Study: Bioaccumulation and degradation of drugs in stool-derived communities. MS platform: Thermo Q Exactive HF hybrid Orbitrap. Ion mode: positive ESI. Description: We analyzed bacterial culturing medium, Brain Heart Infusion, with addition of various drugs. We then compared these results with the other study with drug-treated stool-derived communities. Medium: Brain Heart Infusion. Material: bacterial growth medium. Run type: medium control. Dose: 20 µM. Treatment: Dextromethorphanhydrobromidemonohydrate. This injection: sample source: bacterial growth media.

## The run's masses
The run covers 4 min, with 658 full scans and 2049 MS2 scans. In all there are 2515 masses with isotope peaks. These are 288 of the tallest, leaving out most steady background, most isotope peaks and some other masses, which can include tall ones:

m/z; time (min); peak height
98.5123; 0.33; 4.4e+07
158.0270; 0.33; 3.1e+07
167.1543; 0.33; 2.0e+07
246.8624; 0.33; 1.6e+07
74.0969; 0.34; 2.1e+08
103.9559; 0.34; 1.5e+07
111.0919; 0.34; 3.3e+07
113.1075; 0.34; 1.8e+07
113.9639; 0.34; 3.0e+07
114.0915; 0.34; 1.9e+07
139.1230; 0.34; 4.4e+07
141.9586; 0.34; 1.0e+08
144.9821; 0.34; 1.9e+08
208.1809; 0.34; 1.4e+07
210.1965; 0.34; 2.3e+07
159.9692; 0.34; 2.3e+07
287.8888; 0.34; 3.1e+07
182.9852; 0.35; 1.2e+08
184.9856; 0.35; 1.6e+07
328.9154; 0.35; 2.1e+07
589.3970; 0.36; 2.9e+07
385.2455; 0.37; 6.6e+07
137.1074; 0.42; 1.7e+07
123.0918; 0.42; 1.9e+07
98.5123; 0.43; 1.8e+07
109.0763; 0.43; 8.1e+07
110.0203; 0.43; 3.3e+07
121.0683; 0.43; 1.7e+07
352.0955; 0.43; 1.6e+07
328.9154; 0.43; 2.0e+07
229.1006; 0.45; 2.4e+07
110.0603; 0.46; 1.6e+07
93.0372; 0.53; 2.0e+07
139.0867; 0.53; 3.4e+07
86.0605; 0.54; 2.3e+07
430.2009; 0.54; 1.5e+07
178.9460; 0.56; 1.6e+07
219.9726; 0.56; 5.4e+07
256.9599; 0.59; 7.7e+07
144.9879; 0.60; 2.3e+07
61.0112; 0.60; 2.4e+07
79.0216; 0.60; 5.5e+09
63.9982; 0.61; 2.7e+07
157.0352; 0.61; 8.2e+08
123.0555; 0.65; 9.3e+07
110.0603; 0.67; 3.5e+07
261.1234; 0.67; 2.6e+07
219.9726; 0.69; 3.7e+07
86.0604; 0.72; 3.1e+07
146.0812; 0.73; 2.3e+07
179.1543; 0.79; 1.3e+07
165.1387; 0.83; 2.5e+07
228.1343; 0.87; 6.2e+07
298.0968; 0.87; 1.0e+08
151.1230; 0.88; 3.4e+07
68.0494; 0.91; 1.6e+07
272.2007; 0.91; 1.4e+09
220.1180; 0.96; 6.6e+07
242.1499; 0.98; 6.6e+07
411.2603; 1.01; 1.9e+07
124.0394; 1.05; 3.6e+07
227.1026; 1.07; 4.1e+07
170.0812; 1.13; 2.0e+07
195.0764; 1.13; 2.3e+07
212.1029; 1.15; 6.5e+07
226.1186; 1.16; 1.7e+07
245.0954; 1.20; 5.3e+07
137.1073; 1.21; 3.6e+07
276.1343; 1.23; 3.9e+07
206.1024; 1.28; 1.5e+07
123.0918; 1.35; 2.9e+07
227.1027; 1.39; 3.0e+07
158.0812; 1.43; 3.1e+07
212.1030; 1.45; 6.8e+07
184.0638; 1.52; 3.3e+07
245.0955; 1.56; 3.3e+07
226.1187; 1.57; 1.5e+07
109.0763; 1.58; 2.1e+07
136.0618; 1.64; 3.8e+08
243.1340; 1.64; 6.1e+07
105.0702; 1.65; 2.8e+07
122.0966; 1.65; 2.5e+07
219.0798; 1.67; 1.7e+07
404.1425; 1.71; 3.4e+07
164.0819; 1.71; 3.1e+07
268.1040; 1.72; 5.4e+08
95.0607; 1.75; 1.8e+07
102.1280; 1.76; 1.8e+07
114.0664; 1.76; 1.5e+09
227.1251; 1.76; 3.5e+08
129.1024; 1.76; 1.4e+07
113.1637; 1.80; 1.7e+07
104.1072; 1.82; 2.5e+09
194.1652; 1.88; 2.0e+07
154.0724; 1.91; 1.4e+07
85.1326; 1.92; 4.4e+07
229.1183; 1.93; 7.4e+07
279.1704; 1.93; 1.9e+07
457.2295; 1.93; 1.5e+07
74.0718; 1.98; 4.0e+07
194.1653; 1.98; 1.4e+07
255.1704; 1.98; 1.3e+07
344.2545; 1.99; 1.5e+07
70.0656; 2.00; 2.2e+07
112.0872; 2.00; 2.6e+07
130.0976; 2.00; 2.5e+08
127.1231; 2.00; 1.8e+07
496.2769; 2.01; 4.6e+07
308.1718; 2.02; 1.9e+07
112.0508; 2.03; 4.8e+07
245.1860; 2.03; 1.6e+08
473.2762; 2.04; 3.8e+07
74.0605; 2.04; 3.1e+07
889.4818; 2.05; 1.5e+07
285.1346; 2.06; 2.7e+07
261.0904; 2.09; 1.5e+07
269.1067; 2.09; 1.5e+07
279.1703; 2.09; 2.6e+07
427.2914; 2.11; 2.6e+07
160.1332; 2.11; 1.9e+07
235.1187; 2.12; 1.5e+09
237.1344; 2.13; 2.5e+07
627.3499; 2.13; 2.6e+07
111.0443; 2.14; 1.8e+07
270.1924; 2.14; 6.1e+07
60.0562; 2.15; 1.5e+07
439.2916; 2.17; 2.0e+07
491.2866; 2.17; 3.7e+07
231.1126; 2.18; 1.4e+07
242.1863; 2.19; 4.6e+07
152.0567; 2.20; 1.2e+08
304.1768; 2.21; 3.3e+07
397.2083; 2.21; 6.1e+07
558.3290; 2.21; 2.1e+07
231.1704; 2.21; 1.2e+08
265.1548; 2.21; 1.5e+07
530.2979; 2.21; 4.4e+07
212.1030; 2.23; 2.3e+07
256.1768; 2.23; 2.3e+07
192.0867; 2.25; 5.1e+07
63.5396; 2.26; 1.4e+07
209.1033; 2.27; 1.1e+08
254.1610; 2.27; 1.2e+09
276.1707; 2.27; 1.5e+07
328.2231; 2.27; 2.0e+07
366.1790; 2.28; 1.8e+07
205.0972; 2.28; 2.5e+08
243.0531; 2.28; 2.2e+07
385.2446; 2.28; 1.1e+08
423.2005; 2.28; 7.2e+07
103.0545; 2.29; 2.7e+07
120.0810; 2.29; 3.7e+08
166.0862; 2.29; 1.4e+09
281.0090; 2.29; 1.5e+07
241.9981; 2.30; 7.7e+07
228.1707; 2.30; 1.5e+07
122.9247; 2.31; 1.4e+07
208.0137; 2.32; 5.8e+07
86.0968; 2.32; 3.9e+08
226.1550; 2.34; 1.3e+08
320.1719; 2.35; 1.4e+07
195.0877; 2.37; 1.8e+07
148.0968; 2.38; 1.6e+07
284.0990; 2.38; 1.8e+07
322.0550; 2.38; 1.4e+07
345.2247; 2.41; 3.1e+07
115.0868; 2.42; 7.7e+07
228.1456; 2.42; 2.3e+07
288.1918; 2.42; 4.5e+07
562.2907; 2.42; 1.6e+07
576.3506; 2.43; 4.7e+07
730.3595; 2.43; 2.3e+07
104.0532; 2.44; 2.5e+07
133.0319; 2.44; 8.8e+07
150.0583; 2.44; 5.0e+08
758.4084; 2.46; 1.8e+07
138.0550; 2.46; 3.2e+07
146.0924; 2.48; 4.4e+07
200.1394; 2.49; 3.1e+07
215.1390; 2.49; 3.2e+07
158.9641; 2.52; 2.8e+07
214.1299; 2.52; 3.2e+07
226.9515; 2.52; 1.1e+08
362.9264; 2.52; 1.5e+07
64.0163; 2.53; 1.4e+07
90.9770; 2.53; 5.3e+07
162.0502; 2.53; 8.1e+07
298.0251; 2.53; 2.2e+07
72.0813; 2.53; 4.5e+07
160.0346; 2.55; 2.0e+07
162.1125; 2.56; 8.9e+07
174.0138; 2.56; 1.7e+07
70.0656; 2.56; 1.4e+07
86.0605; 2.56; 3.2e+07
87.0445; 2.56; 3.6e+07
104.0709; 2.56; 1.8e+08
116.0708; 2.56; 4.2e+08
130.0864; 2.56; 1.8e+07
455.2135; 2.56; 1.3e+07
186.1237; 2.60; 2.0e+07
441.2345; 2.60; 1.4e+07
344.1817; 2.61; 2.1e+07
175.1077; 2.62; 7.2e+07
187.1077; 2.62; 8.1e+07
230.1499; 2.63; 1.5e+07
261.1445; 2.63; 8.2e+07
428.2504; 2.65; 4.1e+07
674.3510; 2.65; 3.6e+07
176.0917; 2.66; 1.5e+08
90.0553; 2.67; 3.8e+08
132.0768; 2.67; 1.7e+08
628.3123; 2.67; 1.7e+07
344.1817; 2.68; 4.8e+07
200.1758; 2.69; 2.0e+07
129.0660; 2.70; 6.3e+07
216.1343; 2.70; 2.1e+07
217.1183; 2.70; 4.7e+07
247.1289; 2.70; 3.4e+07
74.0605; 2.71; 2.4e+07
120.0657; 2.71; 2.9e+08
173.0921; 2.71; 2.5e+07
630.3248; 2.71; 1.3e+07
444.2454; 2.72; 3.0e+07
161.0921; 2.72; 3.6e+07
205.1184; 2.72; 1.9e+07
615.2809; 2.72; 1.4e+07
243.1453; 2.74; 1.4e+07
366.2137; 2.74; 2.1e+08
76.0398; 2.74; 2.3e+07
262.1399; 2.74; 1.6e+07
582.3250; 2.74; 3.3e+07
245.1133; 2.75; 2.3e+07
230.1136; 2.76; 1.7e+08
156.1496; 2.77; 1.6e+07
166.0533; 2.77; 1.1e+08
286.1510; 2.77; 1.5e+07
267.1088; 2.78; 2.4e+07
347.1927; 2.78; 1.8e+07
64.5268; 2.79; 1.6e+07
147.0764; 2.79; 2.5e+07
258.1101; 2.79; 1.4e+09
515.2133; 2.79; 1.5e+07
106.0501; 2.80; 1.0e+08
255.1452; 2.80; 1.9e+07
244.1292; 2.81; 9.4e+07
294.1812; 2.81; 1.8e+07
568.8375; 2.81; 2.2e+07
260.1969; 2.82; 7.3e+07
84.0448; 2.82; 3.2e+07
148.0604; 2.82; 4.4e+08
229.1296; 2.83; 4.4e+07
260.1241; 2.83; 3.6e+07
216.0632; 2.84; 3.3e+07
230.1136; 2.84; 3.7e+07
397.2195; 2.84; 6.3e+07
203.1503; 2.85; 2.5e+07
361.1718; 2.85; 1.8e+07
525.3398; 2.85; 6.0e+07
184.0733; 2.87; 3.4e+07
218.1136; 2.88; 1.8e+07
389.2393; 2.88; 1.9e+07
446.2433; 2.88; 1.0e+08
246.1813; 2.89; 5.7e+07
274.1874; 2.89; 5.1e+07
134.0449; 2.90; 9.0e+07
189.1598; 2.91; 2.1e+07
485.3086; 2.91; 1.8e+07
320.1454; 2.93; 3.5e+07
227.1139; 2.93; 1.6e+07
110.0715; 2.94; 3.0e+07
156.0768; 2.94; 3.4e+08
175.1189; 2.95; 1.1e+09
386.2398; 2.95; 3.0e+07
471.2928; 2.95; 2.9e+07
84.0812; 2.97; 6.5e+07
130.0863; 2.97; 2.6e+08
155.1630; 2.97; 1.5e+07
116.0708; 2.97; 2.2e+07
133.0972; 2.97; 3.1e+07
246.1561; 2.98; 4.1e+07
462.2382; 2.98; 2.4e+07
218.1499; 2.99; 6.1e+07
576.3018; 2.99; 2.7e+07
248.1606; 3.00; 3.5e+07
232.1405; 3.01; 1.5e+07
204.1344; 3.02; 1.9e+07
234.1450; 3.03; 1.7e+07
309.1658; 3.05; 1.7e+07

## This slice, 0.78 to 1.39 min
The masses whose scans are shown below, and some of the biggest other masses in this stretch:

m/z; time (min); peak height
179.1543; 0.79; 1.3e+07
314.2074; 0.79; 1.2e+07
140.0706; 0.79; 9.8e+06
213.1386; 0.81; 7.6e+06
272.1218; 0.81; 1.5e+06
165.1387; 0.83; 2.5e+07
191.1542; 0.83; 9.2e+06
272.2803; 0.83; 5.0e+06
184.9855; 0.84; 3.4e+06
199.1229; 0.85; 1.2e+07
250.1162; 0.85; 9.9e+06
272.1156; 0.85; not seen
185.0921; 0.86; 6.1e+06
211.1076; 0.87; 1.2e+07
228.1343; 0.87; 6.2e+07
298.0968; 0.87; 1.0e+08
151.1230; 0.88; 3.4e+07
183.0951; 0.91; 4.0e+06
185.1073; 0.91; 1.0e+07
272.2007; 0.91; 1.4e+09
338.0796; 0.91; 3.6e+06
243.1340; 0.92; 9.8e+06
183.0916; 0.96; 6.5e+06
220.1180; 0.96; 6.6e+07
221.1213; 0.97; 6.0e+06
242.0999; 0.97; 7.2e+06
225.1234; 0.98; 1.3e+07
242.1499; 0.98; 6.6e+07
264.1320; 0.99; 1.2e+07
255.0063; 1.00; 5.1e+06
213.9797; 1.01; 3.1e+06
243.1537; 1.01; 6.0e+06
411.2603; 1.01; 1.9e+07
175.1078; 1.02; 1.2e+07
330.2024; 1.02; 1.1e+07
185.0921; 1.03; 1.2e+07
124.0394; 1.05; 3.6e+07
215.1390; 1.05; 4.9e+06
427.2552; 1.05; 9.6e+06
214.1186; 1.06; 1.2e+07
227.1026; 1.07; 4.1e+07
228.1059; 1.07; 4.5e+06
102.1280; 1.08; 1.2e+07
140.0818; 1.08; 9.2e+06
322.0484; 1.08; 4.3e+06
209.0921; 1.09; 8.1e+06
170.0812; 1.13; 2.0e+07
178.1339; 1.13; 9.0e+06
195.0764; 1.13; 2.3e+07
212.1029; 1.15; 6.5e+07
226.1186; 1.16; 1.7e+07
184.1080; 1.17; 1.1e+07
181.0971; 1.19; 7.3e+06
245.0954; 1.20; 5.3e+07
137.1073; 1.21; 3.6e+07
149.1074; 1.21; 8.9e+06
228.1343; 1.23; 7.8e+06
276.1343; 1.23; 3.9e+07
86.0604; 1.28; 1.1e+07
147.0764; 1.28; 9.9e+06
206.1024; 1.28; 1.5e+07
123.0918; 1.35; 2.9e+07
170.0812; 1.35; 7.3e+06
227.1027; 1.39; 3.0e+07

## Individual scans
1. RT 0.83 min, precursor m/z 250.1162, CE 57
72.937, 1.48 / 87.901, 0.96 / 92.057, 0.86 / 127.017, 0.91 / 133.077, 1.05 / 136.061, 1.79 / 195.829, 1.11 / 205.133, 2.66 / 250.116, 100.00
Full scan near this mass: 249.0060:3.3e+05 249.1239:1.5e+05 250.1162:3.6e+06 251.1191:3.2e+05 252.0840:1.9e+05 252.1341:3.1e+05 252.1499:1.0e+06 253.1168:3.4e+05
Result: Composition C10H17N3NaO3+; not identified further. Another ion of the same compound would help confirm this.

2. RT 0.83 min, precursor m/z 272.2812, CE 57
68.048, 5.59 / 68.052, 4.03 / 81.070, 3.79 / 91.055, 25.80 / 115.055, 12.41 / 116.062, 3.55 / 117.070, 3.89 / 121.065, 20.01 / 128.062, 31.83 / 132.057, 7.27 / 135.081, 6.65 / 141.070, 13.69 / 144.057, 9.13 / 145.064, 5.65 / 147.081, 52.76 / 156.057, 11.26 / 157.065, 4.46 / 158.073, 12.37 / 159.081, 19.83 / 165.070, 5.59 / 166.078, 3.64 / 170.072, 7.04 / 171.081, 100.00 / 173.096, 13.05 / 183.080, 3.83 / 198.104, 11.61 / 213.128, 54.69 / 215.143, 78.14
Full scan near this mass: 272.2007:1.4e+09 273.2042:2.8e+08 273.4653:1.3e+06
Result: Unknown. The spectrum may be mixed.

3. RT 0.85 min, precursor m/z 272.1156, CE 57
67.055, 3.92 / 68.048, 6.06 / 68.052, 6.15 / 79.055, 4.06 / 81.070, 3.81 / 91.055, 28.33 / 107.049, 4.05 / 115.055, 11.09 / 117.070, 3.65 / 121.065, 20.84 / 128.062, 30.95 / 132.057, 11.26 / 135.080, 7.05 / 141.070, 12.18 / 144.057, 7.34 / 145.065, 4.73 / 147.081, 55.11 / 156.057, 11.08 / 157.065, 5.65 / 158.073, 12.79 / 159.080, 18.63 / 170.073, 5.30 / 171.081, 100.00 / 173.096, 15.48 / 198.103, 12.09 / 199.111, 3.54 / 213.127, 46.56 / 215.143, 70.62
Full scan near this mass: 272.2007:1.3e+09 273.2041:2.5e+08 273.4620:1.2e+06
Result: Low-mass fragments fit 147.081 C10H11O+, 135.080 C9H11O+, 121.065 C8H9O+, 115.055 C9H7+, 91.055 C7H7+. Possible markers: 91.055 (benzyl or tropylium).

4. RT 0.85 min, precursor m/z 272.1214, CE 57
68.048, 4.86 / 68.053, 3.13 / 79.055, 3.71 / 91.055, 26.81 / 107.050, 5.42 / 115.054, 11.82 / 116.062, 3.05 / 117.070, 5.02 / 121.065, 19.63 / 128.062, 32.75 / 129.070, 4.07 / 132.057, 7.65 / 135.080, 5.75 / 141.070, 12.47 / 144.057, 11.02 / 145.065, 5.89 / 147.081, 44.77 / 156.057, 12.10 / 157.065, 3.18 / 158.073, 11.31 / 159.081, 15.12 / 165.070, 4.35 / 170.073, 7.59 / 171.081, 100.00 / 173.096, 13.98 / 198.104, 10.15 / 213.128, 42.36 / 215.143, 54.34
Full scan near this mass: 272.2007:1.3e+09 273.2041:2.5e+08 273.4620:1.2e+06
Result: Low-mass fragments fit 141.070 C11H9+, 117.070 C9H9+, 115.054 C9H7+, 91.055 C7H7+. Possible markers: 91.055 (benzyl or tropylium). The spectrum may be mixed.

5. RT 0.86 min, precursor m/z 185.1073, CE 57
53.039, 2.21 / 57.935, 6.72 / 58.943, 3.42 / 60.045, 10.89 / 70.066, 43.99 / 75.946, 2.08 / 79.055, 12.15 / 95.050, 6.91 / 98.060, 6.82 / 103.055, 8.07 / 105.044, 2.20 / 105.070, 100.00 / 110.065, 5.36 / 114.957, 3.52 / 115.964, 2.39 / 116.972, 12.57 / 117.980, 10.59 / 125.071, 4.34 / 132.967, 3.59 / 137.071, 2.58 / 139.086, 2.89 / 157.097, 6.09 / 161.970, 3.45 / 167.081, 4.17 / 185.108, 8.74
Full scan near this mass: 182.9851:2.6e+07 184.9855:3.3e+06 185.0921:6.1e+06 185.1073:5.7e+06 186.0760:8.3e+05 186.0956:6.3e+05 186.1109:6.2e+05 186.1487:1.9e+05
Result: [M]+ of C12H13N2; a weak lead is 1-[(3-methylphenyl)methyl]pyrazin-1-ium, Cc1cccc(C[n+]2ccncc2)c1 or something close to it. The spectrum may be mixed.
Peak assignments: 70.066 C4H8N+; 79.055 C6H7+; 103.055 C8H7+ loss of C4H6N2; 105.070 C8H9+ loss of C4H4N2; 185.108 C12H13N2+ (precursor)
Candidates for C12H13N2 [M]+, with the chance of each: 0.43 1-[(3-methylphenyl)methyl]pyrazin-1-ium, Cc1cccc(C[n+]2ccncc2)c1; 0.14 1-[(4-methylphenyl)methyl]pyrazin-1-ium, Cc1ccc(C[n+]2ccncc2)cc1; 0.07 1-[(2-methylphenyl)methyl]pyrazin-1-ium, Cc1ccccc1C[n+]1ccncc1; 0.04 1-(2-phenylethyl)pyrazin-1-ium, c1ccc(CC[n+]2ccncc2)cc1; 0.32 not listed

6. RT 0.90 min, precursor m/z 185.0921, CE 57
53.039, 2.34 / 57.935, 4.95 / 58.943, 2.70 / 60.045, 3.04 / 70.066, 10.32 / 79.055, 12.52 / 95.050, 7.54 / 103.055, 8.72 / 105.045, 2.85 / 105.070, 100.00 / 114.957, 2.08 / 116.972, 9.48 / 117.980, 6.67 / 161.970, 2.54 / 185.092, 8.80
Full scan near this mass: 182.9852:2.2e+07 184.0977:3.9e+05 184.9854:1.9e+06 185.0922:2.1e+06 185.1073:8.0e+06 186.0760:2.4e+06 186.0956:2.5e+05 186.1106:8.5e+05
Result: Composition C8H13N2O3+; not identified further. The spectrum may be mixed.

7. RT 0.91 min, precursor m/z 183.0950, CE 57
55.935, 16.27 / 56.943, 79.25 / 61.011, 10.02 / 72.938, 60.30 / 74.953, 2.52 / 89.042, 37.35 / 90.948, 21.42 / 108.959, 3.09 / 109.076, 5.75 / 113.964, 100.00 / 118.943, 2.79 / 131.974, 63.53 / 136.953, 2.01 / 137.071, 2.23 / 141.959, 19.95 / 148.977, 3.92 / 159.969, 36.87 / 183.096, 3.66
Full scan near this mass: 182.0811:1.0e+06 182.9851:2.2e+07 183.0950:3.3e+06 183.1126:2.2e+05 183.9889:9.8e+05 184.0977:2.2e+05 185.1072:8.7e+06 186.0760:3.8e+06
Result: Likely inorganic or metal-containing ion. The spectrum may be mixed.

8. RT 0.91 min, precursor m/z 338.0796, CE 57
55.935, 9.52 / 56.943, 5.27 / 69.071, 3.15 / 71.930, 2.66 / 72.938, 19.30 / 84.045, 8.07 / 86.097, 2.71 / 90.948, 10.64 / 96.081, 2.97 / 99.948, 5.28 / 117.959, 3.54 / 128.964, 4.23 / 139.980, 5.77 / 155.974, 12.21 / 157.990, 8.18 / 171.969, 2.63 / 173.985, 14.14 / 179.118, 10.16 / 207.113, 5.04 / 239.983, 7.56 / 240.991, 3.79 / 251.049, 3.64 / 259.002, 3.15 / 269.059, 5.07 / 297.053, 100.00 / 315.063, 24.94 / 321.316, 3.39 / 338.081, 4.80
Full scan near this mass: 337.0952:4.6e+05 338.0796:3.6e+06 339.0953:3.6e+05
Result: Probably not a sample metabolite as such: iron adduct ion, FeC13H20N3O4+.

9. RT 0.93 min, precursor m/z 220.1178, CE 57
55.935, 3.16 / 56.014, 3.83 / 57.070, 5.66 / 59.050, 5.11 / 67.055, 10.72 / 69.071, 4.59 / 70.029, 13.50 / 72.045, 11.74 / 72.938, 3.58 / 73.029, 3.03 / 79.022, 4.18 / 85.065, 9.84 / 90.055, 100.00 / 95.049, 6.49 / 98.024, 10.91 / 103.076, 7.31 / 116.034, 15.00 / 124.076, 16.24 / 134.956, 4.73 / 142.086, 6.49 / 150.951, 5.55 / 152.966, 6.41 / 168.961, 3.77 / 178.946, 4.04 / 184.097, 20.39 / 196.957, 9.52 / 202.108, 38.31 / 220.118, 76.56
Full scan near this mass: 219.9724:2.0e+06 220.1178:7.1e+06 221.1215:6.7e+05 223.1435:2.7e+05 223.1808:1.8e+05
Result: pantothenic acid, C9H17NO5, [M+H]+, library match (level 2). SMILES CC(C)(CO)C(O)C(=O)NCCC(=O)O. Compound class: Organic oxygen compounds > Organooxygen compounds.
Peak assignments: 57.070 C4H9+; 59.050 C3H7O+; 67.055 C5H7+; 69.071 C5H9+; 70.029 C3H4NO+; 72.045 C3H6NO+; 73.029 C3H5O2+; 85.065 C5H9O+; 90.055 C3H8NO2+; 95.049 C6H7O+; 98.024 C4H4NO2+; 103.076 C5H11O2+ from *C(O)C(C)(C)CO; 116.034 C4H6NO3+ from *C(=O)NCCC(=O)O; 124.076 C7H10NO+; 142.086 C7H12NO2+ loss of C2H6O3; 184.097 C9H14NO3+ loss of 2 H2O; 202.108 C9H16NO4+ loss of H2O; 220.118 C9H18NO5+ (precursor)

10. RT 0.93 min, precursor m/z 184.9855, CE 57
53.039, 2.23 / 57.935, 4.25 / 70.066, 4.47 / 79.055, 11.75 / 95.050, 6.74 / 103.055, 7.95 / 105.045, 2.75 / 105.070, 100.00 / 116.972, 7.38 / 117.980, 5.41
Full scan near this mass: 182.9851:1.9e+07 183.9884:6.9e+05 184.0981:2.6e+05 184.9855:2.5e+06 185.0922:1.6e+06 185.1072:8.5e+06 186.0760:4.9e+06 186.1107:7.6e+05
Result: Likely inorganic or metal-containing ion. A better scan would help confirm this. The spectrum may be mixed.

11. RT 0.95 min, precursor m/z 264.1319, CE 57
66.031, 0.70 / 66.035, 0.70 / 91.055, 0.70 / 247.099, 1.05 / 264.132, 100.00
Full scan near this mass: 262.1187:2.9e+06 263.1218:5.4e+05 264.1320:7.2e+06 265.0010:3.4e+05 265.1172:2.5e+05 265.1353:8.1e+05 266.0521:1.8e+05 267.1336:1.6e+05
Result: Composition C11H19N3NaO3+; not identified further. Another ion of the same compound would help confirm this.

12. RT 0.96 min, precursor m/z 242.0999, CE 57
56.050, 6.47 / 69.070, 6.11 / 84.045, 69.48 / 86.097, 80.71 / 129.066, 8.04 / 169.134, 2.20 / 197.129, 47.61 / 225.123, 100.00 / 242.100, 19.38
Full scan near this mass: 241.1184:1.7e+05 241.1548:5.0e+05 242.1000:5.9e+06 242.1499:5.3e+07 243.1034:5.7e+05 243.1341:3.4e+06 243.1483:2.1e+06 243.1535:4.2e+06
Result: Appears at about the same time as scan 9, and together they fit one molecule, C9H17NO5, as [M+H]+ there and [M+Na]+ here. So this ion is probably C9H17NNaO5+.
Peak assignments: 56.050 C3H6N+; 69.070 C5H9+; 84.045 C4H6NO+; 86.097 C5H12N+; 242.100 C9H17NNaO5+ (precursor)

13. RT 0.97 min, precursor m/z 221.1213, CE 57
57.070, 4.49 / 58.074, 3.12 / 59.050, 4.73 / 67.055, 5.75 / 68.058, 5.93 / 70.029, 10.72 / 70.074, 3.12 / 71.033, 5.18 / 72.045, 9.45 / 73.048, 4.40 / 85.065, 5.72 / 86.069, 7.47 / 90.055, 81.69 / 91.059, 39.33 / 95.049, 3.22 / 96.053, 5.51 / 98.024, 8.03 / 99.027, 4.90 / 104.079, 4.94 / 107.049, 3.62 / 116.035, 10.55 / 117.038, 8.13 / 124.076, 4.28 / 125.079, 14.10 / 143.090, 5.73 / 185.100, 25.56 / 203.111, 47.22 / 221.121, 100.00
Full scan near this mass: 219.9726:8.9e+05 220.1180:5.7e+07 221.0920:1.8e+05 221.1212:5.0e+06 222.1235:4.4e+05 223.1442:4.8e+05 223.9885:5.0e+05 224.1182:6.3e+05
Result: Composition C9H18NO5+; not identified further. What was isolated is the M+1 isotope of that ion.

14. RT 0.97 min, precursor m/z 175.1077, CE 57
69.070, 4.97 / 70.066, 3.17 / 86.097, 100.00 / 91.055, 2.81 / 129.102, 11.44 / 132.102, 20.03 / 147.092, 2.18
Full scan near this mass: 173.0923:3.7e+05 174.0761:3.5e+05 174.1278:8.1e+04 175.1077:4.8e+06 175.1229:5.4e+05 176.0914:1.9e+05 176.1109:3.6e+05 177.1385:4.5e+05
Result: [M+H]+ of C7H14N2O3; a weak lead is 2-(carbamoylamino)-3-methylpentanoic acid, CCC(C)C(NC(N)=O)C(=O)O or something close to it. Class: Carboxylic acids and derivatives.
Peak assignments: 69.070 C5H9+; 86.097 C5H12N+ loss of C2H3NO3; 129.102 C6H13N2O+ loss of CH2O2; 132.102 C6H14NO2+ loss of HNCO
Candidates for C7H14N2O3 [M+H]+, with the chance of each: 0.40 2-(carbamoylamino)-3-methylpentanoic acid, CCC(C)C(NC(N)=O)C(=O)O; 0.04 CC(C)CC(NC(N)=O)C(=O)O; 0.56 not listed

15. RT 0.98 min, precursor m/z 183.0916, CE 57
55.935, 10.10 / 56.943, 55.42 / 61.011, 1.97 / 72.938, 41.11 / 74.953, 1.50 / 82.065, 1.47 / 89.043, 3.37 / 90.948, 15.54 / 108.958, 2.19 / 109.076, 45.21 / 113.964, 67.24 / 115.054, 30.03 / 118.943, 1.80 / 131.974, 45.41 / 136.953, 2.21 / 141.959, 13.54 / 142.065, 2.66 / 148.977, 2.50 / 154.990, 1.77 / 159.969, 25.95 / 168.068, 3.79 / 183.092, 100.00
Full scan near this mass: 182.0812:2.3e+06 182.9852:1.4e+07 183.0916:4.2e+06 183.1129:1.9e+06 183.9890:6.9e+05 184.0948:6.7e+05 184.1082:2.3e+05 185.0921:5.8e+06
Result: Ion formula probably C12H11N2+. Much of the strong signal is not assigned to this ion. The spectrum may be mixed.

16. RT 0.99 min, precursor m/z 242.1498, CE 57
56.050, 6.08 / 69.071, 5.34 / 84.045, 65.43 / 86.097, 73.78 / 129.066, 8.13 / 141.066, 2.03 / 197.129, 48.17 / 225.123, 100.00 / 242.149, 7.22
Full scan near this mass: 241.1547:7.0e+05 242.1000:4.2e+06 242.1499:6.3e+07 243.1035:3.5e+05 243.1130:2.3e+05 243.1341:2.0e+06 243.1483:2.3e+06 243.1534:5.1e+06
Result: [M+H]+ of C11H19N3O3; a weak lead is CC(C)CC1NC(=O)C(CCC(N)=O)NC1=O or something close to it. Class: Carboxylic acids and derivatives.
Peak assignments: 56.050 C3H6N+; 69.071 C5H9+; 84.045 C4H6NO+; 86.097 C5H12N+; 129.066 C5H9N2O2+; 197.129 C10H17N2O2+ loss of CH3NO; 225.123 C11H17N2O3+ loss of NH3; 242.149 C11H20N3O3+ (precursor)

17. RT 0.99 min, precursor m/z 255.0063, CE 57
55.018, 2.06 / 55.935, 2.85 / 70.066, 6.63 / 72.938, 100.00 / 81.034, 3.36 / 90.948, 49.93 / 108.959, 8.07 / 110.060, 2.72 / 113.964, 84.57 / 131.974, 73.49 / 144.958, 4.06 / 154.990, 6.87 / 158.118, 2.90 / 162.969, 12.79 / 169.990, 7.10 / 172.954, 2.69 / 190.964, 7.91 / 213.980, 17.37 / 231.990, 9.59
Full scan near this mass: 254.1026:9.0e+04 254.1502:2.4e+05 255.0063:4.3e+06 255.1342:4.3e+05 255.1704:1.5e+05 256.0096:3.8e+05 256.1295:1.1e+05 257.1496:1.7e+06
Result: Likely inorganic or metal-containing ion.

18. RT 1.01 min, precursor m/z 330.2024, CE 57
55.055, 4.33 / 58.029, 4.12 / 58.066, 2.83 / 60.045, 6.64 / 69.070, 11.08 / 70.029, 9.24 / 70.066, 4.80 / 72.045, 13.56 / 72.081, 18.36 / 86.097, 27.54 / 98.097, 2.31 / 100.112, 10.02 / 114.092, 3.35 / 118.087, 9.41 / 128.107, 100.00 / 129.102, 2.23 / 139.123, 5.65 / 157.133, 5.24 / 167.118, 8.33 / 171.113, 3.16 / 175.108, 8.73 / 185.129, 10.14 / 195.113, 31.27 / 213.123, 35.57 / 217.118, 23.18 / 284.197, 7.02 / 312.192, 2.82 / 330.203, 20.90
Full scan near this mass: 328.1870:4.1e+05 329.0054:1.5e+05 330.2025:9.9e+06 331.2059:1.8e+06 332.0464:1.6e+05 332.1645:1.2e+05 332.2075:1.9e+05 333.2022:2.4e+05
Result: C15H28N3O5+; most likely C15H27N3O5 as [M+H]+. No structure assigned. Class: Carboxylic acids and derivatives.
Peak assignments: 55.055 C4H7+; 58.029 C2H4NO+; 60.045 C2H6NO+; 69.070 C5H9+; 70.029 C3H4NO+; 70.066 C4H8N+; 72.045 C3H6NO+; 72.081 C4H10N+; 86.097 C5H12N+; 100.112 C6H14N+; 118.087 C5H12NO2+; 128.107 C7H14NO+; 139.123 C8H15N2+; 157.133 C8H17N2O+; 167.118 C9H15N2O+; 175.108 C7H15N2O3+; 185.129 C9H17N2O2+; 195.113 C10H15N2O2+; 213.123 C10H17N2O3+; 217.118 C9H17N2O4+; 284.197 C14H26N3O3+ loss of CH2O2; 330.203 C15H28N3O5+ (precursor)

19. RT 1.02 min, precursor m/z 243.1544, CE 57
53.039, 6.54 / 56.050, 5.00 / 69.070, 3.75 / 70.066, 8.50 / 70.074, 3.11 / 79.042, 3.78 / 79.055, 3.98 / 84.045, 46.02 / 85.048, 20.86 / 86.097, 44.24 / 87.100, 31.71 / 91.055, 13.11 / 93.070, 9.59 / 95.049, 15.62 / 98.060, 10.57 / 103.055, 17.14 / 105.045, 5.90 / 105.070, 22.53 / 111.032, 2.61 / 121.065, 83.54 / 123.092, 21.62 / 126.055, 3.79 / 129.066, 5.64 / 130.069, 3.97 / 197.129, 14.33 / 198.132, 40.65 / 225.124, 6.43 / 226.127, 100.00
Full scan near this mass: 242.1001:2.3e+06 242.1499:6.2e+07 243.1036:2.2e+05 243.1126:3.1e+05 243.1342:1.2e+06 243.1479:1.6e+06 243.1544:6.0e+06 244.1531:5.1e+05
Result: Low-mass fragments fit 123.092 C7H11N2+, 98.060 C5H8NO+, 95.049 C6H7O+, 93.070 C7H9+, 86.097 C5H12N+, 84.045 C4H6NO+, 70.066 C4H8N+, 56.050 C3H6N+, 53.039 C4H5+. Possible markers: 86.097 (leucine or isoleucine immonium), 84.045 (glutamate or glutamine fragment).

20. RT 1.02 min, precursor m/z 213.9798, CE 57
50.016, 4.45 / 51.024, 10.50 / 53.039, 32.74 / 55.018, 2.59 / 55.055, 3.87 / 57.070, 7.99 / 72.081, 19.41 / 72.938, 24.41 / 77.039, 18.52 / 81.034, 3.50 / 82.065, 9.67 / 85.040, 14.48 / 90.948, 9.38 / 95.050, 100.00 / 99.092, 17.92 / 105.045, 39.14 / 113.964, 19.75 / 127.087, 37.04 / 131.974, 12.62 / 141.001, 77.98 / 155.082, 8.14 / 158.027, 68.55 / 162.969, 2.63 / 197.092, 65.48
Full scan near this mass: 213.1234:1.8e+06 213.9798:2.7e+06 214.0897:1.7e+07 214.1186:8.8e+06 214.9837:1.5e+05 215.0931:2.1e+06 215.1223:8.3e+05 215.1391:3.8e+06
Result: Low-mass fragments fit 51.024 C4H3+. The spectrum may be mixed.

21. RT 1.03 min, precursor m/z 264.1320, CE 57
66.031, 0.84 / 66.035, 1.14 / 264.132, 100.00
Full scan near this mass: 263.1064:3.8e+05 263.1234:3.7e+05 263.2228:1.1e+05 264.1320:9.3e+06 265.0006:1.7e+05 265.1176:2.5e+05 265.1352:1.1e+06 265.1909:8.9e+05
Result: Comes out with scan 16, and the two masses fit one molecule, C11H19N3O3, as [M+H]+ there and [M+Na]+ here. [M+Na]+ of C11H19N3O3; a weak lead is CC(C)CC1NC(=O)C(CCC(N)=O)NC1=O or something close to it. Another ion of the same compound would help confirm this.
Peak assignments: 66.035 C4H4N+; 264.132 C11H19N3NaO3+ (precursor)

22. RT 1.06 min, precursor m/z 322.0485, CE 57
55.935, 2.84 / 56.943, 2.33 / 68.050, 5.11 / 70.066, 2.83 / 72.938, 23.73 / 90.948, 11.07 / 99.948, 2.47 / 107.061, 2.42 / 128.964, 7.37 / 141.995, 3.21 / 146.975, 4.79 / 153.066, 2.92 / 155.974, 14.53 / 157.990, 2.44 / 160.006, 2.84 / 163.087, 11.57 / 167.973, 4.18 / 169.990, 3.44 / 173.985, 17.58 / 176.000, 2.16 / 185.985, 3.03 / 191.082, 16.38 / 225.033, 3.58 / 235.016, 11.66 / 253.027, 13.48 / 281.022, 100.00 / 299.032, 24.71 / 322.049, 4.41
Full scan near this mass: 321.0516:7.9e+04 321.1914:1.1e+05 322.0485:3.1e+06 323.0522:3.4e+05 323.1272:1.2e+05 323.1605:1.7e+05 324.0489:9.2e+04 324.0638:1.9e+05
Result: Probably not a sample metabolite as such: iron adduct ion, FeC12H16N3O4+.

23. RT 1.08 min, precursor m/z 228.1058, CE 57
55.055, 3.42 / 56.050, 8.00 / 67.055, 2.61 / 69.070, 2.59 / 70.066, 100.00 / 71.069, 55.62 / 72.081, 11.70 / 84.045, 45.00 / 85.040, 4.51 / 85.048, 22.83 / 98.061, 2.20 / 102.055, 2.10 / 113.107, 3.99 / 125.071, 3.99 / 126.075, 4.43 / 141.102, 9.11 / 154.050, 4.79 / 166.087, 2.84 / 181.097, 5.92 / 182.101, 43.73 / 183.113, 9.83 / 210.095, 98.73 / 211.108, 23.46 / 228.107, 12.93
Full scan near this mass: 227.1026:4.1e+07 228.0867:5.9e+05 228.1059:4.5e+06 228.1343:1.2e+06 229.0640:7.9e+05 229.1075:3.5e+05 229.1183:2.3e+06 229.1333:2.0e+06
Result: Composition C10H15N2O4+; not identified further. What was isolated is the M+1 isotope of that ion.

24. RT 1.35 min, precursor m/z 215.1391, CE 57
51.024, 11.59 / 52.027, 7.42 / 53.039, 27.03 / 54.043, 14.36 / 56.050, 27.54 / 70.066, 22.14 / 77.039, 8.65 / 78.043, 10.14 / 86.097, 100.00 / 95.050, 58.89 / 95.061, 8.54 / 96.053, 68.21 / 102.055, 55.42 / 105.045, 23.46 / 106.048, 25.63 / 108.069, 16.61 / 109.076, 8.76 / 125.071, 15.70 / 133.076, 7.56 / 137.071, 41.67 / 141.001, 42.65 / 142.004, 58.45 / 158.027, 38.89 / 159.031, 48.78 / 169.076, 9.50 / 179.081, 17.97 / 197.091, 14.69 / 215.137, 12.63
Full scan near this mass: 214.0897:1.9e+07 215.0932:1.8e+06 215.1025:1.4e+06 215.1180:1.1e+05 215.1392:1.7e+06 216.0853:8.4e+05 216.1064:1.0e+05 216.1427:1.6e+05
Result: C10H19N2O3+; most likely C10H18N2O3 as [M+H]+. No structure assigned. Class: Carboxylic acids and derivatives. The spectrum may be mixed.
Peak assignments: 51.024 C4H3+; 53.039 C4H5+; 56.050 C3H6N+; 70.066 C4H8N+; 77.039 C6H5+; 86.097 C5H12N+; 95.050 C6H7O+; 95.061 C5H7N2+; 102.055 C4H8NO2+; 105.045 C6H5N2+; 108.069 C6H8N2+•; 109.076 C6H9N2+; 125.071 C6H9N2O+ loss of C4H10O2; 133.076 C8H9N2+; 137.071 C7H9N2O+; 215.137 C10H19N2O3+ (precursor)

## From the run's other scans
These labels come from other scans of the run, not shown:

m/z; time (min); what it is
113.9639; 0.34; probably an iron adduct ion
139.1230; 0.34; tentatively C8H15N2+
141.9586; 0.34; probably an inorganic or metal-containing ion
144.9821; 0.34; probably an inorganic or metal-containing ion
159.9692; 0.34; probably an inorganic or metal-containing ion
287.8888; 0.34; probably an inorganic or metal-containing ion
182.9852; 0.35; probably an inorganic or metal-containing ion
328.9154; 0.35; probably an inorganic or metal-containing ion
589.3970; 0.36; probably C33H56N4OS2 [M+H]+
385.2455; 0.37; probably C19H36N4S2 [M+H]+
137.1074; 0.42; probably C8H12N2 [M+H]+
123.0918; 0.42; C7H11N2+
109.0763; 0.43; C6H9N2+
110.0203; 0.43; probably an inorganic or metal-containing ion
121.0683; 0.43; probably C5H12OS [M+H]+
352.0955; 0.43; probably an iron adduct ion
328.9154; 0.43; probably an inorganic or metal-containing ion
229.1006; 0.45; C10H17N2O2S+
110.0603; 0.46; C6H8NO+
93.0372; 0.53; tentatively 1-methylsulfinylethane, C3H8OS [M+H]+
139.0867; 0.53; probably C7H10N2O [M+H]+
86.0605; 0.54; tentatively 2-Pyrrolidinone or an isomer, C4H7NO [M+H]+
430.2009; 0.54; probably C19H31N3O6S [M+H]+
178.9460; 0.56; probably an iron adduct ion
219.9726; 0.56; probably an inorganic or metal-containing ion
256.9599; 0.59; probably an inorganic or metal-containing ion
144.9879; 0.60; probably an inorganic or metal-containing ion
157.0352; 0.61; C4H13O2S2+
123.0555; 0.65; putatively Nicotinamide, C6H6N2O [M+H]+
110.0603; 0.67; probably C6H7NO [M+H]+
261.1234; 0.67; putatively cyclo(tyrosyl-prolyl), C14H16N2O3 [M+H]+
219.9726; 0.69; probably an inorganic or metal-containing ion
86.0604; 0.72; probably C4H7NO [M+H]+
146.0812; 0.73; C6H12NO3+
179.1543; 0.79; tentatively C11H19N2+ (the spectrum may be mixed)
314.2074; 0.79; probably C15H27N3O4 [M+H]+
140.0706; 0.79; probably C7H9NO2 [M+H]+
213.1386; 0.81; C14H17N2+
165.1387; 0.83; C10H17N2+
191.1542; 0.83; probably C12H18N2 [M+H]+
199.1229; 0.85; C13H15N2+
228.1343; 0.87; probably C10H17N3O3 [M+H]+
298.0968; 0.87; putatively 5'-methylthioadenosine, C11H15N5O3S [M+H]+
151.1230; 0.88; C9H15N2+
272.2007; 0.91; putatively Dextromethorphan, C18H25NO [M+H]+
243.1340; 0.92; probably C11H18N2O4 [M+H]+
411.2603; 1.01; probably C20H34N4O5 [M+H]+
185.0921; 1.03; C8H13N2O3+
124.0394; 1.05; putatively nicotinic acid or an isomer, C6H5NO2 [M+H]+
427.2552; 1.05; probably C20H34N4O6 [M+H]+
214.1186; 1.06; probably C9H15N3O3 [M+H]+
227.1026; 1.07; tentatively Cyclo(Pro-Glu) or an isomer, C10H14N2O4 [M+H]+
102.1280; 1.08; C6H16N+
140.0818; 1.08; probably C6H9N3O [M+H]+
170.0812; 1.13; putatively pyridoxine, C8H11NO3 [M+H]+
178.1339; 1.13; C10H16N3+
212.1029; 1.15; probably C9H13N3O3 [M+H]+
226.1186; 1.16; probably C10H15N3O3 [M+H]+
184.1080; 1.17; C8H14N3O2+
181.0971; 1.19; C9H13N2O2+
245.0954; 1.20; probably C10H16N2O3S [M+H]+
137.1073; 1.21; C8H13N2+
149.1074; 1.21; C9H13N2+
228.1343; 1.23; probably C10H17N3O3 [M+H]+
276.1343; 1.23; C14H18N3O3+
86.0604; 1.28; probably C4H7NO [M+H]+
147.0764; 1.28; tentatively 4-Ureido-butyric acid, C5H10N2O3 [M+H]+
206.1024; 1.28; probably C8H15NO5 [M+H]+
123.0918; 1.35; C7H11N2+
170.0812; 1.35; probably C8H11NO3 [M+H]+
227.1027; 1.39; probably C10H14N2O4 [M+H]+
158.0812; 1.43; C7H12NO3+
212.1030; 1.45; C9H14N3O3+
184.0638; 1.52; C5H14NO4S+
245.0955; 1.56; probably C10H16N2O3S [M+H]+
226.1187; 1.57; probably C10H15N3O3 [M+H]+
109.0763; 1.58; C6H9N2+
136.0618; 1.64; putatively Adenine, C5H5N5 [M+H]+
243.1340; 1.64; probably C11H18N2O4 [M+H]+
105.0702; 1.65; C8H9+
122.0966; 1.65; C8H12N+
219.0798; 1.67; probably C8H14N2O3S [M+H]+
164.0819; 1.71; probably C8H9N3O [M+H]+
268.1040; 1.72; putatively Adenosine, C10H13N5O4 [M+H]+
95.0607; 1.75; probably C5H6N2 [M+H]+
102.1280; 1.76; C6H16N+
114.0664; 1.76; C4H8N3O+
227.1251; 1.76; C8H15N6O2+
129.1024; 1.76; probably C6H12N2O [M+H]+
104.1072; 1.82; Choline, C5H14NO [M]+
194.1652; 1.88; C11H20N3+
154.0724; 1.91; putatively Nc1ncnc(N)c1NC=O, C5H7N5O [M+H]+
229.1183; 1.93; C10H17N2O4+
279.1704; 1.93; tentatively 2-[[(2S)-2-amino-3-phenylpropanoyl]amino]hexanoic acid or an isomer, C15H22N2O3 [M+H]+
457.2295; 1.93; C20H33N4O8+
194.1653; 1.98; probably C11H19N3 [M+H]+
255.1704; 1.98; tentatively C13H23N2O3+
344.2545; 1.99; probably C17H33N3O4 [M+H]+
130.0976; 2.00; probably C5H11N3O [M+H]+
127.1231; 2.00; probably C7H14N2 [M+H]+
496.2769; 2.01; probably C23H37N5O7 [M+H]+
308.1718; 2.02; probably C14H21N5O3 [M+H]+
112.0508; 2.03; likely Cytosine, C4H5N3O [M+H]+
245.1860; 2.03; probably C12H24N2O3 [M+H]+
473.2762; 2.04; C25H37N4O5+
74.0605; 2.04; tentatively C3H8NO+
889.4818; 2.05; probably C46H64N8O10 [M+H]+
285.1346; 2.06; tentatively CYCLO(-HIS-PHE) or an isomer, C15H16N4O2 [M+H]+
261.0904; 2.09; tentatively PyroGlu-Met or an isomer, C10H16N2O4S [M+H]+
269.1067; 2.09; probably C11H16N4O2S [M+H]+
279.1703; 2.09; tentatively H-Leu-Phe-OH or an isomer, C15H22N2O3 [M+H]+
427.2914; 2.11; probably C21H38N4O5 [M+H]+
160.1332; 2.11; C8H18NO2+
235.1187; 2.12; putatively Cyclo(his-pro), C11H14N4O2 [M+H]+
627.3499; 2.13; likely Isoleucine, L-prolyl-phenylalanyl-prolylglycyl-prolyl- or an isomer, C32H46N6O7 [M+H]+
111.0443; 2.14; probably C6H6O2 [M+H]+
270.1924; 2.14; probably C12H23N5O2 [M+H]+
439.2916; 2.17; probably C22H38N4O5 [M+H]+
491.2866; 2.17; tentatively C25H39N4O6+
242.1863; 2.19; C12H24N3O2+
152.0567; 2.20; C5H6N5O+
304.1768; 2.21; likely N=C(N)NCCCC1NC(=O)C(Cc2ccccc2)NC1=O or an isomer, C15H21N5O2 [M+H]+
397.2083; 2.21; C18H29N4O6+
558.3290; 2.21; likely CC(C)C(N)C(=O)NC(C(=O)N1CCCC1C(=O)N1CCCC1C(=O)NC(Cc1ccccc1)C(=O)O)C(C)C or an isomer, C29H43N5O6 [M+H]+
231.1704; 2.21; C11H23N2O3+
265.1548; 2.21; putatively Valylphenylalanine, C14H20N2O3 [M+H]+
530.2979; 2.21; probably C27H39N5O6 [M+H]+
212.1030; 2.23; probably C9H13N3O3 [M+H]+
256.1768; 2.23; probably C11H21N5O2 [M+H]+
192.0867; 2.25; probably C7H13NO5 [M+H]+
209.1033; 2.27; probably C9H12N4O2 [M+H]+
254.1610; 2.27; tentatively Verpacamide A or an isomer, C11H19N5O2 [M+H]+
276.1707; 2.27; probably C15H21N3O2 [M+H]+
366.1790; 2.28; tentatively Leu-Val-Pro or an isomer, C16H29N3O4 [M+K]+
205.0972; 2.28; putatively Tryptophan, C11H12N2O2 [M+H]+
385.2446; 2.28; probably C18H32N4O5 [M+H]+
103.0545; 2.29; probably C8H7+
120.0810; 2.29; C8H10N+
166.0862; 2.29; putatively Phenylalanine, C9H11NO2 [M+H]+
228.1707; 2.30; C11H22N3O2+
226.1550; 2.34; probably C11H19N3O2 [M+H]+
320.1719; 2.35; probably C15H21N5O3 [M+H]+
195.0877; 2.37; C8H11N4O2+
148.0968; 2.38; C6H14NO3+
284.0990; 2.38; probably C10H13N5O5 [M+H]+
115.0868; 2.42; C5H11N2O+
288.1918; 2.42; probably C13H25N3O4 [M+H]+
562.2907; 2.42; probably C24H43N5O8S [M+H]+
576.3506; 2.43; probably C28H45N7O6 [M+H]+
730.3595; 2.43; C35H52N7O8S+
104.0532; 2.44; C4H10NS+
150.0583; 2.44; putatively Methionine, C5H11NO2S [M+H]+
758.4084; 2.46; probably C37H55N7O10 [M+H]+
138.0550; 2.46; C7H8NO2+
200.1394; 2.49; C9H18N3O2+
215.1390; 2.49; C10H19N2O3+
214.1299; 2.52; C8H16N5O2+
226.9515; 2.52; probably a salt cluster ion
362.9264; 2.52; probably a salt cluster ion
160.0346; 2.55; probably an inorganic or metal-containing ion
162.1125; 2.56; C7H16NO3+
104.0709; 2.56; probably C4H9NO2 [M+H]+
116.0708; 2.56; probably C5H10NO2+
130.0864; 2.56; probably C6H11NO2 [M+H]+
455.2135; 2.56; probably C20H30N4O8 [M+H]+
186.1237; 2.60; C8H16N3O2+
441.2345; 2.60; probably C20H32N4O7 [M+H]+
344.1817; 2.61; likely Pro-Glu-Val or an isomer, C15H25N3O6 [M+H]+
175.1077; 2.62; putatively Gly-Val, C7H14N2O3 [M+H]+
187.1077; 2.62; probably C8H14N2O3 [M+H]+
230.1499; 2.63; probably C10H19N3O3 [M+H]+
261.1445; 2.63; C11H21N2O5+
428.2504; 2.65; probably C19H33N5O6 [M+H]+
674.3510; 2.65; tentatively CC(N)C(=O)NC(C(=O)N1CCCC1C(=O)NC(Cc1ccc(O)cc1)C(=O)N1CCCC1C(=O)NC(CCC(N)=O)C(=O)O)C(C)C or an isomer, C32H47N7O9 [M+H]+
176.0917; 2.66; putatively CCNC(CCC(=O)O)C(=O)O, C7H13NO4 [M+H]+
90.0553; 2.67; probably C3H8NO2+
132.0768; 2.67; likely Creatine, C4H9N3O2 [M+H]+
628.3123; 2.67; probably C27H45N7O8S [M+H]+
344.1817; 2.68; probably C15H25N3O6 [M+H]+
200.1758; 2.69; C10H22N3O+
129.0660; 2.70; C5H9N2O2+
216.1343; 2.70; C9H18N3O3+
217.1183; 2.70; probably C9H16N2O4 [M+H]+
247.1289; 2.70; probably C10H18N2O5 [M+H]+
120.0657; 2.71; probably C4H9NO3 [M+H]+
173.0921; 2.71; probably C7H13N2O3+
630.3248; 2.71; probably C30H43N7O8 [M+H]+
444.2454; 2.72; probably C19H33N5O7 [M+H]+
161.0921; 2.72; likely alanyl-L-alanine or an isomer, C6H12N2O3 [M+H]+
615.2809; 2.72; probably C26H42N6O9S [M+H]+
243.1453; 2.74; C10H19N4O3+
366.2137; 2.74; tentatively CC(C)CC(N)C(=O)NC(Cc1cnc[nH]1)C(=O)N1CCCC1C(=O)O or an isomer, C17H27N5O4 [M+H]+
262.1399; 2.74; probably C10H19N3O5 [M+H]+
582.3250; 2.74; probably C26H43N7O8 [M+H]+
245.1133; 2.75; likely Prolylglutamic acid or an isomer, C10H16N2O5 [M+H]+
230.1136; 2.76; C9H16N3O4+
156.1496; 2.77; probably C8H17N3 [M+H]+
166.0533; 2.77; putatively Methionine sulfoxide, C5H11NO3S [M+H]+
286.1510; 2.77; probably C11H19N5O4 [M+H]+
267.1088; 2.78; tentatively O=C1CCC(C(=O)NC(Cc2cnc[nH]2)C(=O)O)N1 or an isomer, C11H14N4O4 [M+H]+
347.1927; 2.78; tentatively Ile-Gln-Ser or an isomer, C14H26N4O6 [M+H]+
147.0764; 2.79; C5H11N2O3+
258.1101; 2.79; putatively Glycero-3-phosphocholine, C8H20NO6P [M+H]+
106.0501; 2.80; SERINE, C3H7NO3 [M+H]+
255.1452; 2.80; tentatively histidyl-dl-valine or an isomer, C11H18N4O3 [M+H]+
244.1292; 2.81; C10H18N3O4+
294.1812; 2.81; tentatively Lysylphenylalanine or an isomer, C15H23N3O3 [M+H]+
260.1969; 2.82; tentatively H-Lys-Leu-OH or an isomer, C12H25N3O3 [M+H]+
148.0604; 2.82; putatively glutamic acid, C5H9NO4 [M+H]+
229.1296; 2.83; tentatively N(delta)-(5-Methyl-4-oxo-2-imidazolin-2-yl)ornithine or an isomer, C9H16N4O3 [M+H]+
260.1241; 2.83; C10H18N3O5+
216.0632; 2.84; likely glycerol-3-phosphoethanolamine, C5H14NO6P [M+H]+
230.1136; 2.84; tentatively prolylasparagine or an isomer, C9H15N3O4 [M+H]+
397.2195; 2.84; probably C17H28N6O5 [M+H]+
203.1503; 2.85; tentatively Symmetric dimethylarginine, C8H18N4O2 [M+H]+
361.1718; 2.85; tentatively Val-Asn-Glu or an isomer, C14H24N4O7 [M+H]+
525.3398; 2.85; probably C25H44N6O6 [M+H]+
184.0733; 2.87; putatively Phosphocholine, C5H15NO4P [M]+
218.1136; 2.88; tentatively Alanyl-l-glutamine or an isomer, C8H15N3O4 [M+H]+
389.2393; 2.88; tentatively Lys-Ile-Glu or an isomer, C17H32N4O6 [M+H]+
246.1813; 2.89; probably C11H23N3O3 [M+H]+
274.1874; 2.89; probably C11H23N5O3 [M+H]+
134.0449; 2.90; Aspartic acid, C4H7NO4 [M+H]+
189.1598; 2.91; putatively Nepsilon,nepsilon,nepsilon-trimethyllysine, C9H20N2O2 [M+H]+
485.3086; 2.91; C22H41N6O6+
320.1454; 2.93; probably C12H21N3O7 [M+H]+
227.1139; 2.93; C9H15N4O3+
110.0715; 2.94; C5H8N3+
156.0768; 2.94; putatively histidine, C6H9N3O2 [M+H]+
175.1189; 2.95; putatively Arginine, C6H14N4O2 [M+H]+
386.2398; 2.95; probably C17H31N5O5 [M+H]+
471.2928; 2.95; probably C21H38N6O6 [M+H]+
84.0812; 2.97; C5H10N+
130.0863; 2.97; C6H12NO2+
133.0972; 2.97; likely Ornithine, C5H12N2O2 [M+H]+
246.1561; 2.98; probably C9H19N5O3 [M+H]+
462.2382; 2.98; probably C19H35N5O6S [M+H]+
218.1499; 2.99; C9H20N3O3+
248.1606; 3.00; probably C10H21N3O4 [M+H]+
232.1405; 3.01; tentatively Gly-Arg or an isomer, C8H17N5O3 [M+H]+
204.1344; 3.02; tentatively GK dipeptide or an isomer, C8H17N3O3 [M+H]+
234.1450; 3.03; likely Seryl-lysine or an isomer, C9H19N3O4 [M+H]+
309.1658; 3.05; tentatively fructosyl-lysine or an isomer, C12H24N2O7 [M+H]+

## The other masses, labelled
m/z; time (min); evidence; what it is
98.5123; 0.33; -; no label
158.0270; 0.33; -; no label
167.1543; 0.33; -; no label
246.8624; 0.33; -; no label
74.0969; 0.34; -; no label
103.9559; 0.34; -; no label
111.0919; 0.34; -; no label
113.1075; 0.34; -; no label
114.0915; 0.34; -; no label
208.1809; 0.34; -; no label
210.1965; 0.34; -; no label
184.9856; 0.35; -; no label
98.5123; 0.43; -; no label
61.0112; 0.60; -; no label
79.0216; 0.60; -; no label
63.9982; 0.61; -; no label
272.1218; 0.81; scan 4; no label
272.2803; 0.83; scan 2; no label
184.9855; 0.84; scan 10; probably an inorganic or metal-containing ion
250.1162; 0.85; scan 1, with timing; probably [M+Na]+ of the molecule that gives 228.1343 (C10H17N3O3)
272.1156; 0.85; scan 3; no label
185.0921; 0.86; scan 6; probably C8H13N2O3+ (the spectrum may be mixed)
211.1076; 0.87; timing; probably [M+H-NH3]+ of the molecule that gives 228.1343 (C10H17N3O3)
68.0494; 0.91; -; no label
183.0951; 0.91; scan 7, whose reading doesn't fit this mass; no label
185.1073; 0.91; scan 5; tentatively 1-[(3-methylphenyl)methyl]pyrazin-1-ium or an isomer, C12H13N2 [M]+ (the spectrum may be mixed)
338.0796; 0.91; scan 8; probably an iron adduct ion
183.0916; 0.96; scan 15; tentatively C12H11N2+ (the spectrum may be mixed)
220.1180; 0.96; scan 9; putatively pantothenic acid, C9H17NO5 [M+H]+
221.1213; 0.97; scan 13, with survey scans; probably an isotope peak of 220.1180
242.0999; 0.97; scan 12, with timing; probably [M+Na]+ of the molecule that gives 220.1180 (putatively pantothenic acid)
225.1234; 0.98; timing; probably [M+H-NH3]+ of the molecule that gives 242.1499 (tentatively CC(C)CC1NC(=O)C(CCC(N)=O)NC1=O or an isomer)
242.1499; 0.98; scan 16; tentatively CC(C)CC1NC(=O)C(CCC(N)=O)NC1=O or an isomer, C11H19N3O3 [M+H]+
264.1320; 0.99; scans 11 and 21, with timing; probably [M+Na]+ of the molecule that gives 242.1499 (tentatively CC(C)CC1NC(=O)C(CCC(N)=O)NC1=O or an isomer)
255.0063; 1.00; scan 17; probably an inorganic or metal-containing ion
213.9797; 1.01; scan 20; no label
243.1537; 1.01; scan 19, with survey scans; probably an isotope peak of 242.1499
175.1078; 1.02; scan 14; tentatively 2-(carbamoylamino)-3-methylpentanoic acid or an isomer, C7H14N2O3 [M+H]+
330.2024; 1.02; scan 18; probably C15H27N3O5 [M+H]+
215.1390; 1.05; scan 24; probably C10H18N2O3 [M+H]+ (the spectrum may be mixed)
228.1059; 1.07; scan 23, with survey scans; probably an isotope peak of 227.1026
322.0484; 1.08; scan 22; probably an iron adduct ion
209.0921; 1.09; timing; probably [M+H-H2O]+ of the molecule that gives 227.1026 (tentatively Cyclo(Pro-Glu) or an isomer)
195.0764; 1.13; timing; probably [M+H-NH3]+ of the molecule that gives 212.1029 (C9H13N3O3)
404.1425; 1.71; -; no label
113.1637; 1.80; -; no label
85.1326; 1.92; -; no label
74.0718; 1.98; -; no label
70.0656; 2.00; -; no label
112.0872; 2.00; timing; probably [M+H-H2O]+ of the molecule that gives 130.0976 (C5H11N3O)
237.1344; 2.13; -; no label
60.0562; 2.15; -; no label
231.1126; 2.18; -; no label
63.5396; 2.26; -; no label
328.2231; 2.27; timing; probably [M+H]+ of the molecule that gives 366.1790 (tentatively Leu-Val-Pro or an isomer)
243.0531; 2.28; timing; probably [M+K]+ of the molecule that gives 205.0972 (putatively Tryptophan)
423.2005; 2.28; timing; probably [M+K]+ of the molecule that gives 385.2446 (C18H32N4O5)
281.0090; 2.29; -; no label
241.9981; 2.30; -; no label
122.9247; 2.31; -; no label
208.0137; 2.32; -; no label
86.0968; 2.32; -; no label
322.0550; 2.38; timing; probably [M+K]+ of the molecule that gives 284.0990 (C10H13N5O5)
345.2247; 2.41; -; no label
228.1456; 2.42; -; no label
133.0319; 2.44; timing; probably [M+H-NH3]+ of the molecule that gives 150.0583 (putatively Methionine)
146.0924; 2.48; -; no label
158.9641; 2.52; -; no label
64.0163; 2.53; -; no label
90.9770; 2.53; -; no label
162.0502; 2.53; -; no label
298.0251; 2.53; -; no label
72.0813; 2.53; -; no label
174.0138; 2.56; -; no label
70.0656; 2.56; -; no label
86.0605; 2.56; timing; probably [M+H-H2O]+ of the molecule that gives 104.0709 (C4H9NO2)
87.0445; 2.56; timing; probably [M+H-NH3]+ of the molecule that gives 104.0709 (C4H9NO2)
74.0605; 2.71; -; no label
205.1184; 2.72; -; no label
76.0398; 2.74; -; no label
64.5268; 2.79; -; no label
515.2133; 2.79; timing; probably [2M+H]+ of the molecule that gives 258.1101 (putatively Glycero-3-phosphocholine)
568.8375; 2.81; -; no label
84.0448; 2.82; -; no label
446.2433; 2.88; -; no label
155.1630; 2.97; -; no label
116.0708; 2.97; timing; probably [M+H-NH3]+ of the molecule that gives 133.0972 (likely Ornithine)
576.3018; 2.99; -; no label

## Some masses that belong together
- At 0.87 min, 3 masses probably come from one molecule, C10H17N3O3: 228.1343 [M+H]+, 250.1162 [M+Na]+ and 211.1076 [M+H-NH3]+.
- At 0.96 min, 2 masses probably come from one molecule, putatively pantothenic acid (C9H17NO5): 220.1180 [M+H]+ and 242.0999 [M+Na]+.
- At 0.98 min, 3 masses probably come from one molecule, tentatively CC(C)CC1NC(=O)C(CCC(N)=O)NC1=O or an isomer (C11H19N3O3): 242.1499 [M+H]+, 264.1320 [M+Na]+ and 225.1234 [M+H-NH3]+.
- At 1.07 min, 2 masses probably come from one molecule, tentatively Cyclo(Pro-Glu) or an isomer (C10H14N2O4): 227.1026 [M+H]+ and 209.0921 [M+H-H2O]+.
- At 1.15 min, 2 masses probably come from one molecule, C9H13N3O3: 212.1029 [M+H]+ and 195.0764 [M+H-NH3]+.
- At 2.00 min, 2 masses probably come from one molecule, C5H11N3O: 130.0976 [M+H]+ and 112.0872 [M+H-H2O]+.
- At 2.28 min, 2 masses probably come from one molecule, tentatively Leu-Val-Pro or an isomer (C16H29N3O4): 366.1790 [M+K]+ and 328.2231 [M+H]+.
- At 2.28 min, 2 masses probably come from one molecule, putatively Tryptophan (C11H12N2O2): 205.0972 [M+H]+ and 243.0531 [M+K]+.
- At 2.28 min, 2 masses probably come from one molecule, C18H32N4O5: 385.2446 [M+H]+ and 423.2005 [M+K]+.
- At 2.38 min, 2 masses probably come from one molecule, C10H13N5O5: 284.0990 [M+H]+ and 322.0550 [M+K]+.
- At 2.44 min, 2 masses probably come from one molecule, putatively Methionine (C5H11NO2S): 150.0583 [M+H]+ and 133.0319 [M+H-NH3]+.
- At 2.56 min, 3 masses probably come from one molecule, C4H9NO2: 104.0709 [M+H]+, 86.0605 [M+H-H2O]+ and 87.0445 [M+H-NH3]+.
- At 2.79 min, 2 masses probably come from one molecule, putatively Glycero-3-phosphocholine (C8H20NO6P): 258.1101 [M+H]+ and 515.2133 [2M+H]+.
- At 2.97 min, 2 masses probably come from one molecule, likely Ornithine (C5H12N2O2): 133.0972 [M+H]+ and 116.0708 [M+H-NH3]+.